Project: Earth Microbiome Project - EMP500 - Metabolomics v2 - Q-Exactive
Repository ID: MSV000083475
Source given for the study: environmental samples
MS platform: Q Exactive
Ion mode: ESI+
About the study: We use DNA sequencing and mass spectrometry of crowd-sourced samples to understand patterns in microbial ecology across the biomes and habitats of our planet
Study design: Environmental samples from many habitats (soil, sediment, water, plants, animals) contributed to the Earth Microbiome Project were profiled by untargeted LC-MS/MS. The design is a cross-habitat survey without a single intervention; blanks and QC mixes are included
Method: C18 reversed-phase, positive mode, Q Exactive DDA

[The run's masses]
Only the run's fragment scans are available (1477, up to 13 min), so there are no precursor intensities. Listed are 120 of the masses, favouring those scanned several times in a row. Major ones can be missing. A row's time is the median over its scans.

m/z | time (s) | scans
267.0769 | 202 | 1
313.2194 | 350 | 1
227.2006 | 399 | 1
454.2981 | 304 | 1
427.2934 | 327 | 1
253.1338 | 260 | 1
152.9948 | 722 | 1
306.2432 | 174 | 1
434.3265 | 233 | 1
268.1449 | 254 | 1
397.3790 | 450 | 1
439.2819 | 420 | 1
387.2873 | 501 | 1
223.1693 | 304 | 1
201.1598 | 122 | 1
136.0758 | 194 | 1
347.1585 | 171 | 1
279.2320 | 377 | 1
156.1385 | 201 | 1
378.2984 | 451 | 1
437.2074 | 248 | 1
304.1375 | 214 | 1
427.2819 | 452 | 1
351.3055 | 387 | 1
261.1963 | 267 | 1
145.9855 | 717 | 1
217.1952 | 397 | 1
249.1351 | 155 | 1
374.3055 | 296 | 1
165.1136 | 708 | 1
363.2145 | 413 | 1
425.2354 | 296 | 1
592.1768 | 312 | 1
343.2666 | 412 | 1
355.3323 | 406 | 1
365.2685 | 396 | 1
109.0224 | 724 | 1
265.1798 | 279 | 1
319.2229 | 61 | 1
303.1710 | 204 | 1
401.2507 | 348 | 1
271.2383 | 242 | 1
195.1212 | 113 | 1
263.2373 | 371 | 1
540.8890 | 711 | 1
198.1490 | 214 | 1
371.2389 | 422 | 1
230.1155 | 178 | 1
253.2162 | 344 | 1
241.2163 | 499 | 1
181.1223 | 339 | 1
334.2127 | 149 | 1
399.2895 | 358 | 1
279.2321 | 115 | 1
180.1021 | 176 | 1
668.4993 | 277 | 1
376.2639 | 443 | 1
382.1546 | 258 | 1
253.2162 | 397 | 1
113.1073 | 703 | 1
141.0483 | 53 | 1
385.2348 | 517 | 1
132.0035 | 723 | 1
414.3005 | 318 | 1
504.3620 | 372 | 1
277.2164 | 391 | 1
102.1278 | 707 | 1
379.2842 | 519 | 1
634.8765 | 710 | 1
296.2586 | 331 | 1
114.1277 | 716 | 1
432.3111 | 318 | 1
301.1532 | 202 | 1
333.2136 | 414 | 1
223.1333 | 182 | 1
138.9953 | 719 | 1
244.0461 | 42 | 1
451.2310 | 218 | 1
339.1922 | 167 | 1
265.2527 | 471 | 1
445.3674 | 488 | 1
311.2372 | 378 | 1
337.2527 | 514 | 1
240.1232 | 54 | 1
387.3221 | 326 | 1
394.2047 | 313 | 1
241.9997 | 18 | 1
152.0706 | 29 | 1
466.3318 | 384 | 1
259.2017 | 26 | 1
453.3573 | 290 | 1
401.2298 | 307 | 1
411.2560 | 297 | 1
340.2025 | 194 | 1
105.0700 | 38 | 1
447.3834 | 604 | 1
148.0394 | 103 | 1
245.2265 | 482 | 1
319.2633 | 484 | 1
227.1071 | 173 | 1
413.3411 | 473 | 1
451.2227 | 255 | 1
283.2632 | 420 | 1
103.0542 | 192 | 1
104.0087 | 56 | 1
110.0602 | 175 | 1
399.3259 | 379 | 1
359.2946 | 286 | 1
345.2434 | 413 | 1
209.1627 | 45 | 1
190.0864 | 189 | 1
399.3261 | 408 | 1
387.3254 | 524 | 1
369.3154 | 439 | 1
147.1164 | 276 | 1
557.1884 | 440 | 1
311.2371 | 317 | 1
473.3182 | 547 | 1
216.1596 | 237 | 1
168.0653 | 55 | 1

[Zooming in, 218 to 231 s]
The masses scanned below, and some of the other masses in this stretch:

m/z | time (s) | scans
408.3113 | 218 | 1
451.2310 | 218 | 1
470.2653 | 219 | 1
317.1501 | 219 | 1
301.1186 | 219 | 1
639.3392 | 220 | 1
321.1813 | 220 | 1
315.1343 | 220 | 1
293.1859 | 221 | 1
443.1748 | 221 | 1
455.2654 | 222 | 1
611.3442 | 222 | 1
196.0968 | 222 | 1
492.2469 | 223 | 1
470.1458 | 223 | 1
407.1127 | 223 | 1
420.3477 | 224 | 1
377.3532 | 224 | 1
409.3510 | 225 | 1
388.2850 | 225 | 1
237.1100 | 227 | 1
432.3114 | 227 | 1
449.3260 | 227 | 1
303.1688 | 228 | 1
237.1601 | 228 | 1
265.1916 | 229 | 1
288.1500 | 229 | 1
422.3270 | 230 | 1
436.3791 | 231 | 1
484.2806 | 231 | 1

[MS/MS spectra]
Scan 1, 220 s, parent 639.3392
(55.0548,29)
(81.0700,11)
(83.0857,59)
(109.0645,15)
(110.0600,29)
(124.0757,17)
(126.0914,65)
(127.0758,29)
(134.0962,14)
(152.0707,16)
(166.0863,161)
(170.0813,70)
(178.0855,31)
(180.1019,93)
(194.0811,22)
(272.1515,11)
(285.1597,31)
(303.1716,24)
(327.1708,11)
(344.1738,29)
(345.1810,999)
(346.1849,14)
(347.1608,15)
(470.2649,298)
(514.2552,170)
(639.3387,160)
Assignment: C34H47N4O8+; most likely C34H46N4O8 as [M+H]+. No structure assigned. (p = 0.89).
Fragment ions: m/z 639.3387 C34H47N4O8+ (precursor); m/z 514.2552 C27H36N3O7+; m/z 470.2649 C26H36N3O5+; m/z 345.1810 C19H25N2O4+; m/z 180.1019 C10H14NO2+; m/z 170.0813 C8H12NO3+; m/z 166.0863 C9H12NO2+; m/z 126.0914 C7H12NO+; m/z 83.0857 C6H11+

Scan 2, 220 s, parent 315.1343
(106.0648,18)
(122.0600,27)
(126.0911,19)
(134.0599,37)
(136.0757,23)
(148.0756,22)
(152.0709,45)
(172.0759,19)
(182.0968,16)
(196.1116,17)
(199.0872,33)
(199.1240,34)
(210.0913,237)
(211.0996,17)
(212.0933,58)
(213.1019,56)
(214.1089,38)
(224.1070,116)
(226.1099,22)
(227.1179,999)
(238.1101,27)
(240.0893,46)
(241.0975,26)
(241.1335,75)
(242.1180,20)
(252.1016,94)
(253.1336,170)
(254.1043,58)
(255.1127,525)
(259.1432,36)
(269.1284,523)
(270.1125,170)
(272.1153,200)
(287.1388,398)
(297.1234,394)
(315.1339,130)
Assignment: C17H19N2O4+; most likely C17H18N2O4 as [M+H]+. No structure assigned. (p = 0.96).
Fragment ions: m/z 315.1339 C17H19N2O4+ (precursor); m/z 297.1234 C17H17N2O3+ (H2O lost); m/z 287.1388 C16H19N2O3+ (CO lost); m/z 272.1153 C15H16N2O3+•; m/z 270.1125 C16H16NO3+ (CH3NO lost); m/z 269.1284 C16H17N2O2+ (CH2O2 lost); m/z 255.1127 C15H15N2O2+ (C2H4O2 lost); m/z 253.1336 C16H17N2O+ (CH2O3 lost); m/z 252.1016 C16H14NO2+ (CH5NO2 lost); m/z 241.1335 C15H17N2O+ (C2H2O3 lost); m/z 227.1179 C14H15N2O+ (C3H4O3 lost); m/z 224.1070 C15H14NO+ (C2H5NO3 lost); m/z 213.1019 C13H13N2O+; m/z 210.0913 C14H12NO+; m/z 152.0709 C8H10NO2+
Possible structures for C17H18N2O4 [M+H]+ (probability): C=CC1=C(C)C(=O)NC1=Cc1[nH]c(C=O)c(CCC(=O)O)c1C: 0.18; C=CC1=C(C)C(=Cc2[nH]c(C=O)c(CCC(=O)O)c2C)NC1=O: 0.09; other: 0.73

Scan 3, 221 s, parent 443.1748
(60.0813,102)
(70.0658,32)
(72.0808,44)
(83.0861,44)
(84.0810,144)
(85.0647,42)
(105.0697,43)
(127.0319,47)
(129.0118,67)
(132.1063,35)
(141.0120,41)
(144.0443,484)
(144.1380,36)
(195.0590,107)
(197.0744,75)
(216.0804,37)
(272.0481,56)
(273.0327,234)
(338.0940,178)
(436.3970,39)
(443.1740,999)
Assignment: Tentative composition C22H27N4O4S+. (p = 0.54).
Fragment ions: m/z 443.1740 C22H27N4O4S+ (precursor); m/z 273.0327 C13H9N2O3S+; m/z 272.0481 C13H10N3O2S+; m/z 197.0744 C9H13N2OS+; m/z 195.0590 C9H11N2OS+; m/z 144.1380 C8H18NO+; m/z 144.0443 C9H6NO+; m/z 141.0120 C5H5N2OS+; m/z 129.0118 C4H5N2OS+; m/z 127.0319 C5H7N2S+; m/z 105.0697 C8H9+; m/z 85.0647 C5H9O+; m/z 84.0810 C5H10N+; m/z 83.0861 C6H11+; m/z 72.0808 C4H10N+; m/z 70.0658 C4H8N+; m/z 60.0813 C3H10N+

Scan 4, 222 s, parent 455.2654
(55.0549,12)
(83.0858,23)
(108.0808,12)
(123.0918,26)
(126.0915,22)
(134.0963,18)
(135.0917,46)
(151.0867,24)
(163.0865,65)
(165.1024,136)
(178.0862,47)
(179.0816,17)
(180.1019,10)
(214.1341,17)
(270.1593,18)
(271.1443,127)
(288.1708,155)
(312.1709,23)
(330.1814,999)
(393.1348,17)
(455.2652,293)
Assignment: The ion is C25H35N4O4+. (p = 0.91).
Fragment ions: m/z 455.2652 C25H35N4O4+ (precursor); m/z 330.1814 C18H24N3O3+; m/z 288.1708 C16H22N3O2+; m/z 271.1443 C16H19N2O2+; m/z 178.0862 C10H12NO2+; m/z 165.1024 C9H13N2O+; m/z 163.0865 C9H11N2O+; m/z 135.0917 C8H11N2+

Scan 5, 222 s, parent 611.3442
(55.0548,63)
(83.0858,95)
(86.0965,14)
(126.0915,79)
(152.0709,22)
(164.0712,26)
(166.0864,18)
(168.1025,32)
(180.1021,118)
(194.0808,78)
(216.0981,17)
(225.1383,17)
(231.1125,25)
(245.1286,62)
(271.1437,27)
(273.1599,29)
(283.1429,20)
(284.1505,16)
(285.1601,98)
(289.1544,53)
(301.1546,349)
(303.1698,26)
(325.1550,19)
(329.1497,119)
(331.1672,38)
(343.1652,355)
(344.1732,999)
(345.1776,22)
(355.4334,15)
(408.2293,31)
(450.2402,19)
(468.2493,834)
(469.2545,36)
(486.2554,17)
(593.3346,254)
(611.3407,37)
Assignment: C33H47N4O7+; most likely C33H46N4O7 as [M+H]+. No structure assigned. (p = 0.97). Likely class: Tetrapyrroles and derivatives.
Fragment ions: m/z 611.3407 C33H47N4O7+ (precursor); m/z 593.3346 C33H45N4O6+ (H2O lost); m/z 468.2493 C26H34N3O5+; m/z 344.1732 C19H24N2O4+•; m/z 343.1652 C19H23N2O4+; m/z 329.1497 C18H21N2O4+; m/z 301.1546 C17H21N2O3+; m/z 289.1544 C16H21N2O3+; m/z 285.1601 C17H21N2O2+; m/z 245.1286 C14H17N2O2+; m/z 194.0808 C10H12NO3+; m/z 180.1021 C10H14NO2+; m/z 126.0915 C7H12NO+; m/z 83.0858 C6H11+; m/z 55.0548 C4H7+

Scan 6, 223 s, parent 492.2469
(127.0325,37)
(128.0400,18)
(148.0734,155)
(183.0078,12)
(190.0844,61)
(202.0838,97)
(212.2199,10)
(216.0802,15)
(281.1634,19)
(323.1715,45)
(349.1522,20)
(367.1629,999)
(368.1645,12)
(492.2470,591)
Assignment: Tentative composition C26H35N3NaO5+. (p = 0.51).
Fragment ions: m/z 492.2470 C26H35N3NaO5+ (precursor); m/z 367.1629 C19H24N2NaO4+; m/z 202.0838 C10H13NNaO2+; m/z 190.0844 C9H13NNaO2+; m/z 148.0734 C7H11NNaO+

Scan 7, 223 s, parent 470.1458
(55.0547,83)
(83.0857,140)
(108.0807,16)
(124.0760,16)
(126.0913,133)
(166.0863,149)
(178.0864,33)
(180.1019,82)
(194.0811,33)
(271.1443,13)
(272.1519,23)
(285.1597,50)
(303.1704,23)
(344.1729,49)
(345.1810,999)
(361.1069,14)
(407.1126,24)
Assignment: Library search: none. Formula candidates: C21H26N3NaO6P+ 0.12; C22H26ClN3NaO5+ 0.09. Fragments with one fitting formula: 126.0913 C7H12NO+, 83.0857 C6H11+, 55.0547 C4H7+.

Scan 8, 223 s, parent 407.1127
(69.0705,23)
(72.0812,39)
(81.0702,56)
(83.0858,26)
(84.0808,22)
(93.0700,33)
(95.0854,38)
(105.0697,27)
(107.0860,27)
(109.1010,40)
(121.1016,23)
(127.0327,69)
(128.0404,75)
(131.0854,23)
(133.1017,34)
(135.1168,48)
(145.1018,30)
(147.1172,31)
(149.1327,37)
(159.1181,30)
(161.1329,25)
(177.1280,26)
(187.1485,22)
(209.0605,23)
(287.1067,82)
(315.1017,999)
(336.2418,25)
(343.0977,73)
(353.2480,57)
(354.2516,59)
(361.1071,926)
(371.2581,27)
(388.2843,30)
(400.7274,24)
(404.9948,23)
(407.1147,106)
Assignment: Tentative composition C23H19O7+. (p = 0.73).
Fragment ions: m/z 407.1147 C23H19O7+ (precursor); m/z 361.1071 C22H17O5+ (CH2O2 lost); m/z 343.0977 C22H15O4+ (CH2O2 + H2O lost); m/z 315.1017 C21H15O3+ (C2H4O4 lost); m/z 287.1067 C20H15O2+; m/z 81.0702 C6H9+

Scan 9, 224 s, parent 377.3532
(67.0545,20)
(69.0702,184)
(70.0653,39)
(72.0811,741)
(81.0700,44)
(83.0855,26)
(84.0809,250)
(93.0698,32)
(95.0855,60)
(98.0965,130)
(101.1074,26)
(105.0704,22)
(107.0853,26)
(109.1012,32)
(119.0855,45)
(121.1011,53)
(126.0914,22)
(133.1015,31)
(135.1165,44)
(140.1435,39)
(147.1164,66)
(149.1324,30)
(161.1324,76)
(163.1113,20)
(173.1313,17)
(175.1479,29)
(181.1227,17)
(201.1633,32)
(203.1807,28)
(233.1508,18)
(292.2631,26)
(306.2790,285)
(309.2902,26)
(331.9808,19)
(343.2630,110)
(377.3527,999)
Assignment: C24H45N2O+; most likely C24H44N2O as [M+H]+. No structure assigned. (p = 0.94).
Fragment ions: m/z 377.3527 C24H45N2O+ (precursor); m/z 306.2790 C20H36NO+ (C4H9N lost); m/z 201.1633 C15H21+; m/z 161.1324 C12H17+; m/z 149.1324 C11H17+; m/z 140.1435 C9H18N+; m/z 119.0855 C9H11+; m/z 109.1012 C8H13+; m/z 98.0965 C6H12N+; m/z 95.0855 C7H11+; m/z 93.0698 C7H9+; m/z 84.0809 C5H10N+; m/z 81.0700 C6H9+; m/z 72.0811 C4H10N+; m/z 70.0653 C4H8N+; m/z 69.0702 C5H9+

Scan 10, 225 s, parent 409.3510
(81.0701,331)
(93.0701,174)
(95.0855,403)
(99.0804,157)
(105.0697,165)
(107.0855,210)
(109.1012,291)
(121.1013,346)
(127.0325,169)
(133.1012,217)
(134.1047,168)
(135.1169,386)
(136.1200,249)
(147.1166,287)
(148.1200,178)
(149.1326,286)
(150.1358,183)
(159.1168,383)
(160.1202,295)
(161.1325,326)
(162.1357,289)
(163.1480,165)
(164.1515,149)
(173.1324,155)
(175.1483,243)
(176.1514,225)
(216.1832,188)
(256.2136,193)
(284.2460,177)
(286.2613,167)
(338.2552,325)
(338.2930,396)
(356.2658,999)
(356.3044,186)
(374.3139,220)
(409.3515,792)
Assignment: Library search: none. Formula: undetermined. Neutral losses: H2O + NH3 to 374.3139. Fragments with one fitting formula: 173.1324 C13H17+, 163.1480 C12H19+, 161.1325 C12H17+, 159.1168 C12H15+, 149.1326 C11H17+, 109.1012 C8H13+, 107.0855 C8H11+, 105.0697 C8H9+, 99.0804 C6H11O+, 95.0855 C7H11+, 93.0701 C7H9+, 81.0701 C6H9+.

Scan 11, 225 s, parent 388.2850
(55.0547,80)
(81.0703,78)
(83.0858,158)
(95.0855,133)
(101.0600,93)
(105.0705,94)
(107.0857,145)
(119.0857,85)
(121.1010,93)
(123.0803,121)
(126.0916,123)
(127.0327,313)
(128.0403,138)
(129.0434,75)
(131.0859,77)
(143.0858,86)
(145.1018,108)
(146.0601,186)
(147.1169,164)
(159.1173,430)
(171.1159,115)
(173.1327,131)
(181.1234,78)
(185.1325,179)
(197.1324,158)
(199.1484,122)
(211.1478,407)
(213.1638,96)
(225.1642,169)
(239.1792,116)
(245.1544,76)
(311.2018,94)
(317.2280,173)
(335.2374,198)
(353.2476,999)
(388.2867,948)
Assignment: Tentative composition C24H38NO3+. (p = 0.70).
Fragment ions: m/z 388.2867 C24H38NO3+ (precursor); m/z 353.2476 C24H33O2+ (H2O + NH3 lost); m/z 335.2374 C24H31O+ (2 H2O + NH3 lost); m/z 245.1544 C16H21O2+; m/z 239.1792 C18H23+; m/z 225.1642 C17H21+; m/z 213.1638 C16H21+; m/z 211.1478 C16H19+; m/z 199.1484 C15H19+; m/z 197.1324 C15H17+; m/z 185.1325 C14H17+; m/z 173.1327 C13H17+; m/z 159.1173 C12H15+; m/z 146.0601 C9H8NO+; m/z 145.1018 C11H13+; m/z 143.0858 C11H11+; m/z 131.0859 C10H11+; m/z 126.0916 C7H12NO+; m/z 123.0803 C8H11O+; m/z 119.0857 C9H11+; m/z 107.0857 C8H11+; m/z 105.0705 C8H9+; m/z 101.0600 C5H9O2+; m/z 95.0855 C7H11+; m/z 83.0858 C6H11+; m/z 81.0703 C6H9+; m/z 55.0547 C4H7+
Possible structures for C24H41NO5 [M+H-2H2O]+ (probability): CC(CCC(=O)O)C1CCC2C3C(O)CC4CC(O)CC(N)C4(C)C3CC(O)C12C: 0.11; CC(CCC(=O)O)C1CCC2C3C(O)CC4CC(N)(O)CCC4(C)C3CC(O)C12C: 0.09; CC(CCC(=O)O)C1CCC2C3C(CC(O)C12C)C1(C)CCC(O)CC1CC3(N)O: 0.03; other: 0.77

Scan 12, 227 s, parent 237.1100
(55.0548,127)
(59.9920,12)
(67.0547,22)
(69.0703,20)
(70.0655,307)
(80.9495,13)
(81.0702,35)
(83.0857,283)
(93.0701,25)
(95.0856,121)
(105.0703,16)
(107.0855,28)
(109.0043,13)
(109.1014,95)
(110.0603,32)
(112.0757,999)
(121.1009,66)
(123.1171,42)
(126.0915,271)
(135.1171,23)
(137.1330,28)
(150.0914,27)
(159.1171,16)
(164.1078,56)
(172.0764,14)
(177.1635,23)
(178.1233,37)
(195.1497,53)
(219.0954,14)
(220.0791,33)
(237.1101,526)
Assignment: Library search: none. Formula: undetermined. Fragments with one fitting formula: 126.0915 C7H12NO+, 112.0757 C6H10NO+, 109.1014 C8H13+, 95.0856 C7H11+, 83.0857 C6H11+, 70.0655 C4H8N+, 55.0548 C4H7+. Possible markers: 70.0655 (proline immonium).

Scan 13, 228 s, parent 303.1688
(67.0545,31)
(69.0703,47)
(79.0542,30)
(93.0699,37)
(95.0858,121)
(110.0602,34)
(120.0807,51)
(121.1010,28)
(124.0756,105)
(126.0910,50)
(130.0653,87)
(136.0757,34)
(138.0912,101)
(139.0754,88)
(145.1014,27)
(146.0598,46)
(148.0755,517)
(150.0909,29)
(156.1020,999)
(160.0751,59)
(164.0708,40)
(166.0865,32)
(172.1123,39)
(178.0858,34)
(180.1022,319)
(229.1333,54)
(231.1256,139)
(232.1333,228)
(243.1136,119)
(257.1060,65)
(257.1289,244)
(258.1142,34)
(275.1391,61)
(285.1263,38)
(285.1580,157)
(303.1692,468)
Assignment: C17H23N2O3+; most likely C17H22N2O3 as [M+H]+. No structure assigned. (p = 0.75).
Fragment ions: m/z 303.1692 C17H23N2O3+ (precursor); m/z 275.1391 C15H19N2O3+ (C2H4 lost); m/z 257.1289 C15H17N2O2+ (C2H6O lost); m/z 243.1136 C14H15N2O2+ (C3H8O lost); m/z 232.1333 C14H18NO2+ (C3H5NO lost); m/z 231.1256 C14H17NO2+•; m/z 229.1333 C14H17N2O+ (C3H6O2 lost); m/z 180.1022 C10H14NO2+; m/z 160.0751 C10H10NO+; m/z 156.1020 C8H14NO2+; m/z 148.0755 C9H10NO+; m/z 146.0598 C9H8NO+; m/z 139.0754 C8H11O2+; m/z 138.0912 C8H12NO+; m/z 130.0653 C9H8N+; m/z 126.0910 C7H12NO+; m/z 124.0756 C7H10NO+; m/z 120.0807 C8H10N+; m/z 95.0858 C7H11+; m/z 69.0703 C5H9+

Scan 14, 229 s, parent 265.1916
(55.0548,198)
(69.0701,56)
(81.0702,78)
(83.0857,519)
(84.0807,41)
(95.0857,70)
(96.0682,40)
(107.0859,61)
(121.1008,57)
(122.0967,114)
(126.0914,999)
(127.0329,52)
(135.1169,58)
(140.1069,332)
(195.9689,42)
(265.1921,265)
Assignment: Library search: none. Formula candidates: C15H25N2O2+ 0.83. Under C15H25N2O2+: peaks explained: 140.1069 C8H14NO+, 126.0914 C7H12NO+, 122.0967 C8H12N+, 107.0859 C8H11+, 95.0857 C7H11+, 84.0807 C5H10N+, 83.0857 C6H11+, 81.0702 C6H9+, 69.0701 C5H9+, 55.0548 C4H7+.

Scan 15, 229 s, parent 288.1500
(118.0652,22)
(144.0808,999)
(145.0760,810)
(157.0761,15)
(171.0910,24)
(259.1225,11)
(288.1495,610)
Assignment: C19H18N3+; most likely C19H17N3 as [M+H]+. No structure assigned. (p = 0.97).
Fragment ions: m/z 288.1495 C19H18N3+ (precursor); m/z 145.0760 C9H9N2+; m/z 144.0808 C10H10N+

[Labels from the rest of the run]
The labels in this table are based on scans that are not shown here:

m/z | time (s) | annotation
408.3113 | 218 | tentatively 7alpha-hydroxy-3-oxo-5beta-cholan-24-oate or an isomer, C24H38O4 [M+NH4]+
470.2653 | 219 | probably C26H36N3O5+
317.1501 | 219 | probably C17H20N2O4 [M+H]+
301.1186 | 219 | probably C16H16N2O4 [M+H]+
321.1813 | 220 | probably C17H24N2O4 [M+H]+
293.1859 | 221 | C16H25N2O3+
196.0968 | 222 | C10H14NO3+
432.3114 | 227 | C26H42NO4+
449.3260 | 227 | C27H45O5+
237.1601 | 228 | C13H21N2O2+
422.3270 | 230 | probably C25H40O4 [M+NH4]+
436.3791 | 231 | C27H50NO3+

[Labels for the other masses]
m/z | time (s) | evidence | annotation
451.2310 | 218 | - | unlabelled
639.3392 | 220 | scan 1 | probably C34H46N4O8 [M+H]+
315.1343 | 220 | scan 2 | probably C17H18N2O4 [M+H]+
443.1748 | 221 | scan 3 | tentatively C22H27N4O4S+
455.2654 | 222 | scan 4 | C25H35N4O4+
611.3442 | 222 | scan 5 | probably C33H46N4O7 [M+H]+
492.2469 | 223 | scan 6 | tentatively C26H35N3NaO5+
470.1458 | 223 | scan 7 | unlabelled
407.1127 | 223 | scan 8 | tentatively C23H19O7+
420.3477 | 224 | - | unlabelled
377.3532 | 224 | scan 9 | probably C24H44N2O [M+H]+
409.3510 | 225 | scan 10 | unlabelled
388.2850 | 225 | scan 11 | tentatively C24H38NO3+
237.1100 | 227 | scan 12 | unlabelled
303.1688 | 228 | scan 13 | probably C17H22N2O3 [M+H]+
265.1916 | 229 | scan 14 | unlabelled
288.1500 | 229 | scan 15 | probably C19H17N3 [M+H]+
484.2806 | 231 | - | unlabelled